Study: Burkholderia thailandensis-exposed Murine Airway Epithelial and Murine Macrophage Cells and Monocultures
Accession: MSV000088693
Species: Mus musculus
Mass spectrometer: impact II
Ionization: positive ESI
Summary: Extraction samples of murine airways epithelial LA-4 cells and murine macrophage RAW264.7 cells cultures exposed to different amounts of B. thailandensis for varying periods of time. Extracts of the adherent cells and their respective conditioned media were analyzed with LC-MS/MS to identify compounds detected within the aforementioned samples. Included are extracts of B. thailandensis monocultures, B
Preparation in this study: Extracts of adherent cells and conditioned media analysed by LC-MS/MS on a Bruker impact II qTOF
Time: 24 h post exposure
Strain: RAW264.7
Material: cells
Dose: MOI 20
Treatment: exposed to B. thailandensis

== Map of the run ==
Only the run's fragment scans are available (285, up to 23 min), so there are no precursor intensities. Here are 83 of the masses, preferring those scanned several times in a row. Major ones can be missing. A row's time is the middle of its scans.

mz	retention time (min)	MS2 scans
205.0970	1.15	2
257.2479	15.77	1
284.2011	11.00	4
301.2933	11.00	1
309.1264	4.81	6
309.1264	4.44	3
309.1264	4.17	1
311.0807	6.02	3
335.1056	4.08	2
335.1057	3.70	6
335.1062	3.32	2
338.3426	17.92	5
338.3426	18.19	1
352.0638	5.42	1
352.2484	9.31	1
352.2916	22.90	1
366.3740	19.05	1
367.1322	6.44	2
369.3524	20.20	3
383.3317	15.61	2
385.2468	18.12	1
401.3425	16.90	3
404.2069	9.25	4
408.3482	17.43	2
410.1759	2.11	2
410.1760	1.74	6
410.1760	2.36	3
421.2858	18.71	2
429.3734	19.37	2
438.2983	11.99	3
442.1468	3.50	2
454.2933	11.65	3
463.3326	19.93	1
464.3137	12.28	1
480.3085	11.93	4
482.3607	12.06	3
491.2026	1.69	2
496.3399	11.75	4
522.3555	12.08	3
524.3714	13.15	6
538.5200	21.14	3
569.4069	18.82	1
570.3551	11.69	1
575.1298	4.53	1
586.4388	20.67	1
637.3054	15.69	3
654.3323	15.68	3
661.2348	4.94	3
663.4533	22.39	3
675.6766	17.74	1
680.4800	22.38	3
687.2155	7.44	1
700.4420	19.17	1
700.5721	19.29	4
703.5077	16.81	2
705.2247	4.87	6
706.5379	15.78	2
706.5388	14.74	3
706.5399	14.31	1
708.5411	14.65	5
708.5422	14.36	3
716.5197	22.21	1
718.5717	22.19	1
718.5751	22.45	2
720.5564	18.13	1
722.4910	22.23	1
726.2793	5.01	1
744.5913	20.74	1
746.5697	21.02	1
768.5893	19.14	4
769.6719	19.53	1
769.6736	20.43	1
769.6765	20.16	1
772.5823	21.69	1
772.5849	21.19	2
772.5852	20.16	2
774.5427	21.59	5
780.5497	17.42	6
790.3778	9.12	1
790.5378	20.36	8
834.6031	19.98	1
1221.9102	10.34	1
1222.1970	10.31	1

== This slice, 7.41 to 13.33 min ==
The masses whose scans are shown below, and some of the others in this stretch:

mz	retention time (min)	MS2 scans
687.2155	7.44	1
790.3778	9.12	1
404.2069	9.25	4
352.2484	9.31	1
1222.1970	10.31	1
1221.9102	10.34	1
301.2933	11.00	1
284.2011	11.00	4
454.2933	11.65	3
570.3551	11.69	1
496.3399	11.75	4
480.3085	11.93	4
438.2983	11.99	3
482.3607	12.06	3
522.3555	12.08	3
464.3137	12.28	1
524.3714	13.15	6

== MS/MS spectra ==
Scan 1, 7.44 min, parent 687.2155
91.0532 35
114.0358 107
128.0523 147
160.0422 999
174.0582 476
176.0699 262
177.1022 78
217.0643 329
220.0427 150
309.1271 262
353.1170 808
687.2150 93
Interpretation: Tentatively CC1(C)SC(C(NC(=O)Cc2ccccc2)C(=O)N2C(C(NC(=O)Cc3ccccc3)C(=O)O)SC(C)(C)C2C(=O)O)NC1C(=O)O or a related isomer (C32H38N4O9S2, [M+H]+).
Peaks: 114.0358 C5H8NS+ | 128.0523 C6H10NS+ | 160.0422 C6H10NO2S+ | 174.0582 C7H12NO2S+ | 176.0699 C10H10NO2+ | 177.1022 C10H13N2O+ | 217.0643 C16H9O+ | 309.1271 C11H21N2O8+ | 687.2150 C32H39N4O9S2+ (precursor)

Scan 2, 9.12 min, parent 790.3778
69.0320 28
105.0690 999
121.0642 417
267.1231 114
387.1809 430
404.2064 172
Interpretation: By mass alone: 121.0642 C8H9O+, 105.0690 C8H9+. No formula scored well. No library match.

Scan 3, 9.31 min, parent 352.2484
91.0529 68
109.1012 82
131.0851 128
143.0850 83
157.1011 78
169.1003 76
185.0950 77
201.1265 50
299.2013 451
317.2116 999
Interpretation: By mass alone: 143.0850 C11H11+, 131.0851 C10H11+, 109.1012 C8H13+. No formula scored well. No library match.

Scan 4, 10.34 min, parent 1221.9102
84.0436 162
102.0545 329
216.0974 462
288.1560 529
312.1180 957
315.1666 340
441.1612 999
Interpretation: By mass alone: 102.0545 C4H8NO2+, 84.0436 C4H6NO+. Often a marker: 84.0436 (glutamate or glutamine fragment); isomers are possible. No formula scored well. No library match.

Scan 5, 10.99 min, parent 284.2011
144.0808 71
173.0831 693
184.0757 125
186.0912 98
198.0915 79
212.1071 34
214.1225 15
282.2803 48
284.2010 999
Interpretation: Tentatively 3-methyl-2-[(E)-non-2-enyl]-1H-quinolin-4-one, CCCCCCC=CCc1[nH]c2ccccc2c(=O)c1C (C19H25NO, [M+H]+). Class: Quinolines and derivatives.
Candidates for C19H25NO [M+H]+, with the chance of each: 3-methyl-2-[(E)-non-2-enyl]-1H-quinolin-4-one, CCCCCCC=CCc1[nH]c2ccccc2c(=O)c1C (60%) | 2-methyl-3-[(Z)-non-2-enyl]-1H-quinolin-4-one, CCCCCCC=CCc1c(C)[nH]c2ccccc2c1=O (6%) | something else (34%)
Peaks: 144.0808 C10H10N+ | 173.0831 C11H11NO+• | 186.0912 C12H12NO+ loss of C7H14 | 284.2010 C19H26NO+ (precursor)

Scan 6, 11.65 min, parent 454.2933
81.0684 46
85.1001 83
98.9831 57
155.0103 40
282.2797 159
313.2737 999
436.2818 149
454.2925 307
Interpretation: [M+H]+ of LPE 16:0, C21H44NO7P (rule-based lipid annotation).
Peaks: 85.1001 C6H13+ | 98.9831 H4O4P+ | 155.0103 C3H8O5P+ | 454.2925 C21H45NO7P+ (precursor)

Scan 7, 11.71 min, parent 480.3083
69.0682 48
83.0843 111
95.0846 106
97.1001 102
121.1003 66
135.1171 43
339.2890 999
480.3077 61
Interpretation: lysophosphatidylethanolamine; LPE 18:1; C23H46NO7P; [M+H]+.
Peaks: 83.0843 C6H11+ | 95.0846 C7H11+ | 97.1001 C7H13+ | 121.1003 C9H13+ | 135.1171 C10H15+ | 480.3077 C23H47NO7P+ (precursor)

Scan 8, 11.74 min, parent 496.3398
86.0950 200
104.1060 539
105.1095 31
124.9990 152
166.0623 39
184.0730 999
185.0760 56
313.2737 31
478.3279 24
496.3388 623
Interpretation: lysophosphatidylcholine; LPC 16:0; C24H50NO7P; [M+H]+.
Peaks: 86.0950 C5H12N+ | 104.1060 C5H14NO+ | 124.9990 C2H6O4P+ | 496.3388 C24H51NO7P+ (precursor)

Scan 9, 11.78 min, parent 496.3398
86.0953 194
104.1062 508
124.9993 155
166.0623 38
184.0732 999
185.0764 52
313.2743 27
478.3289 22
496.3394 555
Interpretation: Lipid: LPC 16:0 (C24H50NO7P, [M+H]+). The spectrum gives chain length, not branching or attachment site.
Peaks: 86.0953 C5H12N+ | 104.1062 C5H14NO+ | 124.9993 C2H6O4P+ | 496.3394 C24H51NO7P+ (precursor)

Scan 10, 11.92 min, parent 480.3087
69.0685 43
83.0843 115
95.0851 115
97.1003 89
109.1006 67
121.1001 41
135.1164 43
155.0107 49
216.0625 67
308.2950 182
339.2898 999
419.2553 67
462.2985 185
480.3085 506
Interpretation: Fragments are those of a lysophosphatidylethanolamine. Mass fits LPE 18:1, C23H46NO7P, as [M+H]+.
Peaks: 69.0685 C5H9+ | 83.0843 C6H11+ | 95.0851 C7H11+ | 97.1003 C7H13+ | 109.1006 C8H13+ | 121.1001 C9H13+ | 135.1164 C10H15+ | 216.0625 C5H15NO6P+ | 480.3085 C23H47NO7P+ (precursor)

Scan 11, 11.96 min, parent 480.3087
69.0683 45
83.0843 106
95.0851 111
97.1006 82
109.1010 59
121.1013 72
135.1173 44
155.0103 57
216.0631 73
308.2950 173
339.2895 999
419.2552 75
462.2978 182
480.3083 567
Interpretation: Fragments are those of a lysophosphatidylethanolamine. Mass fits LPE 18:1, C23H46NO7P, as [M+H]+.
Peaks: 83.0843 C6H11+ | 95.0851 C7H11+ | 97.1006 C7H13+ | 109.1010 C8H13+ | 121.1013 C9H13+ | 155.0103 C3H8O5P+ | 480.3083 C23H47NO7P+ (precursor)

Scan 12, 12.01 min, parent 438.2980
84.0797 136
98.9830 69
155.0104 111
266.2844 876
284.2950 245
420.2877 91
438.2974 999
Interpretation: The ion is C21H45NO6P+. This scan alone may not settle the call.

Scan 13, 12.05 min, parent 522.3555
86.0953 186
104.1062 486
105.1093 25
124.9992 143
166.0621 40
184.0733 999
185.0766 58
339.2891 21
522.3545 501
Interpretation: Fragments are those of a lysophosphatidylcholine. Mass fits LPC 18:1, C26H52NO7P, as [M+H]+.
Peaks: 86.0953 C5H12N+ | 104.1062 C5H14NO+ | 124.9992 C2H6O4P+ | 522.3545 C26H53NO7P+ (precursor)

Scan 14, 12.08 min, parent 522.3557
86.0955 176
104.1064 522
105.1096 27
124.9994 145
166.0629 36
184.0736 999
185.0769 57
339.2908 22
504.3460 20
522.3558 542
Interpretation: Level 3: LPC 18:1 | C26H52NO7P | [M+H]+.
Peaks: 86.0955 C5H12N+ | 104.1064 C5H14NO+ | 124.9994 C2H6O4P+ | 522.3558 C26H53NO7P+ (precursor)

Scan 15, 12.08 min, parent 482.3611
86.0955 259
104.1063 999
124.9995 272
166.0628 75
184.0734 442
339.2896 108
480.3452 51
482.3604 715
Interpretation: [M+H]+ of LPC O-16:0, C24H52NO6P; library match, given at the level the spectrum supports. Compound class: ether lysophosphatidylcholine.
Peaks: 86.0955 C5H12N+ | 104.1063 C5H14NO+ | 124.9995 C2H6O4P+ | 166.0628 C5H13NO3P+ | 482.3604 C24H53NO6P+ (precursor)

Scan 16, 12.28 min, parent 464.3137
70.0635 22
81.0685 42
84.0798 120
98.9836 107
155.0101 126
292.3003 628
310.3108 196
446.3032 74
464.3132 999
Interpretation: The ion is C23H47NO6P+. This scan alone may not settle the call.

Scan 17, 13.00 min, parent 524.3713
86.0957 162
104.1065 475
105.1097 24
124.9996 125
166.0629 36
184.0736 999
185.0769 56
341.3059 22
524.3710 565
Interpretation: [M+H]+ of LPC 18:0, C26H54NO7P (rule-based lipid annotation). Branching and the place of the chain on the backbone are not determined.
Peaks: 86.0957 C5H12N+ | 104.1065 C5H14NO+ | 124.9996 C2H6O4P+ | 524.3710 C26H55NO7P+ (precursor)

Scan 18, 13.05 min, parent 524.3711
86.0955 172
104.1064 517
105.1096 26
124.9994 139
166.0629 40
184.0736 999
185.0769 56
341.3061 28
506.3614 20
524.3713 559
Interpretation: LPC 18:0, C26H54NO7P, [M+H]+; lysophosphatidylcholine by its class-specific fragments.
Peaks: 86.0955 C5H12N+ | 104.1064 C5H14NO+ | 124.9994 C2H6O4P+ | 524.3713 C26H55NO7P+ (precursor)

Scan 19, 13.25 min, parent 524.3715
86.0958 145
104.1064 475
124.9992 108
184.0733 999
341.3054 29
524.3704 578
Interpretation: [M+H]+ of LPC 18:0, C26H54NO7P (rule-based lipid annotation).
Peaks: 86.0958 C5H12N+ | 104.1064 C5H14NO+ | 124.9992 C2H6O4P+ | 524.3704 C26H55NO7P+ (precursor)

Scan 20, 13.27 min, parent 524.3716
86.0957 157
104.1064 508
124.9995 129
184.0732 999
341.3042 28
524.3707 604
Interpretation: LPC 18:0, C26H54NO7P, [M+H]+; lysophosphatidylcholine by its class-specific fragments.
Peaks: 86.0957 C5H12N+ | 104.1064 C5H14NO+ | 124.9995 C2H6O4P+ | 524.3707 C26H55NO7P+ (precursor)

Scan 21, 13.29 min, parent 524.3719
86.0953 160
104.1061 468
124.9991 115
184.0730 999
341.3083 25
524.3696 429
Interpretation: lysophosphatidylcholine; LPC 18:0; C26H54NO7P; [M+H]+. The spectrum gives chain length, not branching or attachment site.
Peaks: 86.0953 C5H12N+ | 104.1061 C5H14NO+ | 124.9991 C2H6O4P+ | 524.3696 C26H55NO7P+ (precursor)

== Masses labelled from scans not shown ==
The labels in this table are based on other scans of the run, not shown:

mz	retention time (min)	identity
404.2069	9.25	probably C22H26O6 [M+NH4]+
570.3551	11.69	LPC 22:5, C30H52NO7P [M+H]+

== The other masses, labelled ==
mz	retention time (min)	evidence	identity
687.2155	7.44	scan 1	tentatively CC1(C)SC(C(NC(=O)Cc2ccccc2)C(=O)N2C(C(NC(=O)Cc3ccccc3)C(=O)O)SC(C)(C)C2C(=O)O)NC1C(=O)O or an isomer, C32H38N4O9S2 [M+H]+
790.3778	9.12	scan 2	unknown
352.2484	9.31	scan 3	unknown
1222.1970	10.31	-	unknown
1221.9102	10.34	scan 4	unknown
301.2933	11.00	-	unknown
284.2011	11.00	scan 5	tentatively 3-methyl-2-[(E)-non-2-enyl]-1H-quinolin-4-one, C19H25NO [M+H]+
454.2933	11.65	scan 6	LPE 16:0, C21H44NO7P [M+H]+
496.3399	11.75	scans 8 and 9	LPC 16:0, C24H50NO7P [M+H]+
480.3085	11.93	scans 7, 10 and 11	LPE 18:1, C23H46NO7P [M+H]+
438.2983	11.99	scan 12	probably C21H45NO6P+
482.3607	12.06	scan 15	putatively LPC O-16:0, C24H52NO6P [M+H]+
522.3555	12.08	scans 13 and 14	LPC 18:1, C26H52NO7P [M+H]+
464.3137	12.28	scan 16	probably C23H47NO6P+
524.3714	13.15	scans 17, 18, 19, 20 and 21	LPC 18:0, C26H54NO7P [M+H]+